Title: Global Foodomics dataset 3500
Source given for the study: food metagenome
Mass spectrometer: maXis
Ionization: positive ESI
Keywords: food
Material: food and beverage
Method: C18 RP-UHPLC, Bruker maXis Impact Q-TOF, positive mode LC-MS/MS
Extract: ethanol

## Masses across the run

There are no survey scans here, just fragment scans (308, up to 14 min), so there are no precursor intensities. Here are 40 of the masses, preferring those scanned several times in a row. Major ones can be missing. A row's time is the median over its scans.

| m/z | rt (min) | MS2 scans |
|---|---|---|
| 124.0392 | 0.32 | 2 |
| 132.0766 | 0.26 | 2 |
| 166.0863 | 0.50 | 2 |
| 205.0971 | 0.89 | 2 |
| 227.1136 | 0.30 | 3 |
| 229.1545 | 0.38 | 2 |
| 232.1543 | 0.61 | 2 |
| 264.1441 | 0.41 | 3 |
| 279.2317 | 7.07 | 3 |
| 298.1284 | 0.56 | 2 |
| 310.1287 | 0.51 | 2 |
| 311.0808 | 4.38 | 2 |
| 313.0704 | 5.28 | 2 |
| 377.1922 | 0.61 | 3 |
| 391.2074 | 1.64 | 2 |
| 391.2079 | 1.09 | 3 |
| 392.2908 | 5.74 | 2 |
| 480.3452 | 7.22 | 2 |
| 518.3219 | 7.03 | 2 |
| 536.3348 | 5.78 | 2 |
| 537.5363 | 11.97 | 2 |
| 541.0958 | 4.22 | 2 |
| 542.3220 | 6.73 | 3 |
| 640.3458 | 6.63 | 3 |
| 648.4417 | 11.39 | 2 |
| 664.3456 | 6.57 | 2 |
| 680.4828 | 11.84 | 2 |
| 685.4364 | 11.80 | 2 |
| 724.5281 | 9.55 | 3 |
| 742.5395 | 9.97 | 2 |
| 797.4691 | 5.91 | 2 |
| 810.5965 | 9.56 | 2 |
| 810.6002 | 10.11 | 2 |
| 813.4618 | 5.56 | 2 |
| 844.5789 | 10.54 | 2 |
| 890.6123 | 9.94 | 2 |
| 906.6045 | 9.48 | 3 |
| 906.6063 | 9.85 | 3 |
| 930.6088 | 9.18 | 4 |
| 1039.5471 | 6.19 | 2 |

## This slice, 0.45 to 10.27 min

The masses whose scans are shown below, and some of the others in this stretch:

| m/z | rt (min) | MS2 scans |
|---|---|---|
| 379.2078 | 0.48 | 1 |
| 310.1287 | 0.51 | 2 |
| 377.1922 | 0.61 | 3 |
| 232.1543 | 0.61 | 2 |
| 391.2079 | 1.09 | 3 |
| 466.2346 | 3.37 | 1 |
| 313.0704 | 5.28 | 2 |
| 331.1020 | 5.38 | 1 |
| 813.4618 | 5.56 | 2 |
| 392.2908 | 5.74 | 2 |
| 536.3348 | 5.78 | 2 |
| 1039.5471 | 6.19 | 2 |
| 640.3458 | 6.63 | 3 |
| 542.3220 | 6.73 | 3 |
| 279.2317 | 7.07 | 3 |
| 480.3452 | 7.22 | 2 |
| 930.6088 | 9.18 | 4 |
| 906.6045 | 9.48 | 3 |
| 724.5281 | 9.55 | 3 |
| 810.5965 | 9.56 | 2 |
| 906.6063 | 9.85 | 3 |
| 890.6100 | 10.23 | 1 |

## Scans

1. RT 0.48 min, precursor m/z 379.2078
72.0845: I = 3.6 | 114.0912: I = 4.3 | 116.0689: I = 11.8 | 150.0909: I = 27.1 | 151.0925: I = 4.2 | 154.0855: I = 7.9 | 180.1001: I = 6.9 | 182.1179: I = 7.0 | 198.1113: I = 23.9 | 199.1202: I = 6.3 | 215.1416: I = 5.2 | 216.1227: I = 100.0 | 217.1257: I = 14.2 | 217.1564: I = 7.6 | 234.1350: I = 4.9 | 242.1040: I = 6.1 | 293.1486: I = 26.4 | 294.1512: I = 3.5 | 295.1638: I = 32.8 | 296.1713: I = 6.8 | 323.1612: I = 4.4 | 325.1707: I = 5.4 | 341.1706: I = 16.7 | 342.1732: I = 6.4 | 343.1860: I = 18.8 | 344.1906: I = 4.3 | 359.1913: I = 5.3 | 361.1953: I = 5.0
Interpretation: Ion C16H31N2O8+, likely [M+H]+ of C16H30N2O8; structure open. Confidence 0.96.
Structure candidates for C16H30N2O8 [M+H]+, most likely first:
CC(C)C(NC(=O)C(NCC(=O)C(O)C(O)C(O)CO)C(C)C)C(=O)O (in silico), p=0.10
CC(C)C(NC(=O)C(NCC1(O)OCC(O)C(O)C1O)C(C)C)C(=O)O (in silico), p=0.04
not listed, p=0.86
Fragment ions:
114.0912 C6H12NO+
150.0909 C9H12NO+
154.0855 C8H12NO2+
182.1179 C10H16NO2+
216.1227 C10H18NO4+
293.1486 C15H21N2O4+
296.1713 C12H26NO7+ loss of C4H5NO
343.1860 C16H27N2O6+ loss of 2 H2O

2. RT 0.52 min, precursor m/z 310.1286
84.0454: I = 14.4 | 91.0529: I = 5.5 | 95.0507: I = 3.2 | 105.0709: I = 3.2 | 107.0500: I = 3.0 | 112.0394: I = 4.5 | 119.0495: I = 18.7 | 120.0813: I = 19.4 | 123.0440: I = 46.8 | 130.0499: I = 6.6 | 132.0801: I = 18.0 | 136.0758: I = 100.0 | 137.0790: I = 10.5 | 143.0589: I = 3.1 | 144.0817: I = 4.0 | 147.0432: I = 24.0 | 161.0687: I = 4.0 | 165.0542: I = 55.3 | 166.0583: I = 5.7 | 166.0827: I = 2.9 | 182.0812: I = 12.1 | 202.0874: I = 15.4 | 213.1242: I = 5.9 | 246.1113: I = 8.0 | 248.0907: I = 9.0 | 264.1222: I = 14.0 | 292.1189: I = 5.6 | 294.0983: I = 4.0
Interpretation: Ion C15H20NO6+, likely [M+H]+ of C15H19NO6; structure open. Confidence 0.94. Class: Carboxylic acids and derivatives.
Structure candidates for C15H19NO6 [M+H]+, most likely first:
CC(CCC(=O)NC(Cc1ccc(O)cc1)C(=O)O)C(=O)O (in silico), p=0.07
O=C(O)CCCCC(=O)NC(Cc1ccc(O)cc1)C(=O)O (in silico), p=0.07
not listed, p=0.86
Fragment ions:
84.0454 C4H6NO+
112.0394 C5H6NO2+
119.0495 C8H7O+
120.0813 C8H10N+
123.0440 C7H7O2+
130.0499 C5H8NO3+
132.0801 C9H10N+
136.0758 C8H10NO+
144.0817 C10H10N+
147.0432 C9H7O2+
165.0542 C9H9O3+
182.0812 C9H12NO3+
248.0907 C13H14NO4+ loss of C2H6O2
264.1222 C14H18NO4+ loss of CH2O2
292.1189 C15H18NO5+ loss of H2O

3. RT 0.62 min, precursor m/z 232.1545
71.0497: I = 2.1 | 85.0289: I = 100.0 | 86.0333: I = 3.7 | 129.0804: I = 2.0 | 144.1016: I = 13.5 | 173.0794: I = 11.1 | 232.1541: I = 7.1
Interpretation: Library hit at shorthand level: CAR 4:0 | C11H21NO4 | [M+H]+. Branching and the place of the chain on the backbone are not determined.
Fragment ions:
71.0497 C4H7O+
85.0289 C4H5O2+
144.1016 C7H14NO2+ loss of C4H8O2
232.1541 C11H22NO4+ (precursor)

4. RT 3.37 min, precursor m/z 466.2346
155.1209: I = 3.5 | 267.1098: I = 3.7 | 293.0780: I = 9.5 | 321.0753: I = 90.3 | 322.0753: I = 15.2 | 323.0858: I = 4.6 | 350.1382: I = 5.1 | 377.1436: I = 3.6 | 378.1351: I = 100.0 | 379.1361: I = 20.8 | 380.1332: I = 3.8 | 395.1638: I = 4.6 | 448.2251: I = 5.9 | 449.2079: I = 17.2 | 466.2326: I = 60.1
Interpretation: Ion C26H32N3O5+, likely [M+H]+ of C26H31N3O5; structure open. Confidence 0.96.
Structure candidates for C26H31N3O5 [M+H]+, most likely first:
COc1cc2ccc1Oc1cc(ccc1O)C=CC(=O)NCCCCNCCCNC(=O)C=C2, p=0.18
COc1cc2ccc1C=CC(=O)NCCCCNCCCNC(=O)C=Cc1ccc(O)c(c1)O2, p=0.16
not listed, p=0.66
Fragment ions:
321.0753 C19H13O5+
350.1382 C21H20NO4+
378.1351 C22H20NO5+ loss of C4H12N2
448.2251 C26H30N3O4+ loss of H2O
449.2079 C26H29N2O5+ loss of NH3
466.2326 C26H32N3O5+ (precursor)

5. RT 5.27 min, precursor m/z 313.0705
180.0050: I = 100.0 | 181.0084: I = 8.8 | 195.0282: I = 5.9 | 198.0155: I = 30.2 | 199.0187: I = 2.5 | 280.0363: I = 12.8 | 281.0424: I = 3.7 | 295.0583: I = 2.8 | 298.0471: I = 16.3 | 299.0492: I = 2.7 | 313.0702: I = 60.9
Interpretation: Ion C17H13O6+, likely [M+H]+ of C17H12O6; structure open. Confidence 1.00.
Structure candidates for C17H12O6 [M+H]+, most likely first:
Betavulgarin, COc1c2c(cc3occ(-c4ccccc4O)c(=O)c13)OCO2, p=0.49
not listed, p=0.51
Fragment ions:
195.0282 C9H7O5+
198.0155 C8H6O6+•
298.0471 C16H10O6+•
313.0702 C17H13O6+ (precursor)

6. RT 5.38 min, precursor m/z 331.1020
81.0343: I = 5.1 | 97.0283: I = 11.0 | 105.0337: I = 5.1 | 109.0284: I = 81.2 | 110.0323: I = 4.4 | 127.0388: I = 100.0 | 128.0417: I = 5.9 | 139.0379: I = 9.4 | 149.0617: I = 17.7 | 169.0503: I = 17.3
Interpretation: Ion formula C14H19O9+; adduct and structure open. Confidence 1.00.
Structure candidates for C14H20O10 [M+H-H2O]+, most likely first:
CC(=O)OCC1OC(O)C(OC(C)=O)C(OC(C)=O)C1OC(C)=O, p=0.18
not listed, p=0.82
Fragment ions:
81.0343 C5H5O+
97.0283 C5H5O2+
105.0337 C7H5O+
109.0284 C6H5O2+
127.0388 C6H7O3+
169.0503 C8H9O4+

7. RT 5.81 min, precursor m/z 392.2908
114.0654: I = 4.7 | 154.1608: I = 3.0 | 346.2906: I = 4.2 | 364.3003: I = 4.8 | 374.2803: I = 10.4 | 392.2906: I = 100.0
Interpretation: Ion formula C22H38N3O3+; adduct and structure open. Confidence 0.94.
Fragment ions:
114.0654 C4H8N3O+
374.2803 C22H36N3O2+ loss of H2O
392.2906 C22H38N3O3+ (precursor)

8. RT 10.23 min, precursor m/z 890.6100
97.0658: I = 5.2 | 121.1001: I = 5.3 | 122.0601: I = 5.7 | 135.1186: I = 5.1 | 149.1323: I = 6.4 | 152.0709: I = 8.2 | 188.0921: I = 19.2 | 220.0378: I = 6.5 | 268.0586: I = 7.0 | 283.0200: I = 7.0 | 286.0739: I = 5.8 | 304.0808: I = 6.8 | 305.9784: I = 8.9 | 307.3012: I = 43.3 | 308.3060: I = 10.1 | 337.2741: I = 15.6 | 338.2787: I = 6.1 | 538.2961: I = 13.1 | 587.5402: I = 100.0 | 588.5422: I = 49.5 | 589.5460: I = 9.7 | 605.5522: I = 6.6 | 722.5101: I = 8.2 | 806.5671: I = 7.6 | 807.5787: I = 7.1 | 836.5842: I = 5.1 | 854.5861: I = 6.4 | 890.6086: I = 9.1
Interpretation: Ion C47H89NO12P+, likely [M+H]+ of C47H88NO12P; structure open. Confidence 0.95.
Structure candidates for C47H88NO12P [M+H]+, most likely first:
CCCCCC=CCC=CCCCCCCCC(=O)OC(COCCCCCCCCC=CCCCCCCCC)COP(=O)(O)OCCNCC1(O)OCC(O)C(O)C1O (in silico), p=0.13
not listed, p=0.87
Fragment ions:
97.0658 C6H9O+
122.0601 C7H8NO+
149.1323 C11H17+
152.0709 C8H10NO2+
188.0921 C8H14NO4+
220.0378 C7H11NO5P+
268.0586 C8H15NO7P+
304.0808 C15H14NO6+
337.2741 C21H37O3+
587.5402 C39H71O3+
605.5522 C39H73O4+
890.6086 C47H89NO12P+ (precursor)

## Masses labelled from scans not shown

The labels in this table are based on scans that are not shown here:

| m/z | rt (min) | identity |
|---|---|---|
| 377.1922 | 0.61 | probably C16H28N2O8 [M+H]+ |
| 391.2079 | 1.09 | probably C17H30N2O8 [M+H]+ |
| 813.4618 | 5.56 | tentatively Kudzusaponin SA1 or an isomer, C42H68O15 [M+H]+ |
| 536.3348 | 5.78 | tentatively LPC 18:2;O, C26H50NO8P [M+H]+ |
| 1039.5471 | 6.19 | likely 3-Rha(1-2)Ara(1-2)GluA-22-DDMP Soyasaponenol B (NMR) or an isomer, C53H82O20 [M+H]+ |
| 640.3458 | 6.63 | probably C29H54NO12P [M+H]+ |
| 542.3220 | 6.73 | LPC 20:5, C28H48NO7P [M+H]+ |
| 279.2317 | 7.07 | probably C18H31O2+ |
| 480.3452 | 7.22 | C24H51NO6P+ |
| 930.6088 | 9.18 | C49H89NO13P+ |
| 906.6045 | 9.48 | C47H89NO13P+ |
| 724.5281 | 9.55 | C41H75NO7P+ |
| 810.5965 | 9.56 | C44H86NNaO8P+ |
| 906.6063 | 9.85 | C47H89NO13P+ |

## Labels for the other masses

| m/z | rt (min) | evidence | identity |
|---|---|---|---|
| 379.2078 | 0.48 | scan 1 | probably C16H30N2O8 [M+H]+ |
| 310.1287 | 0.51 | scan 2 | probably C15H19NO6 [M+H]+ |
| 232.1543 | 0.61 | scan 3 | putatively CAR 4:0, C11H21NO4 [M+H]+ |
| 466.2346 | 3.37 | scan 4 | probably C26H31N3O5 [M+H]+ |
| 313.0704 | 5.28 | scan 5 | probably C17H12O6 [M+H]+ |
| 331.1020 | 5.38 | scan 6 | C14H19O9+ |
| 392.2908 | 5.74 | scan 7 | C22H38N3O3+ |
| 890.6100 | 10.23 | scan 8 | probably C47H88NO12P [M+H]+ |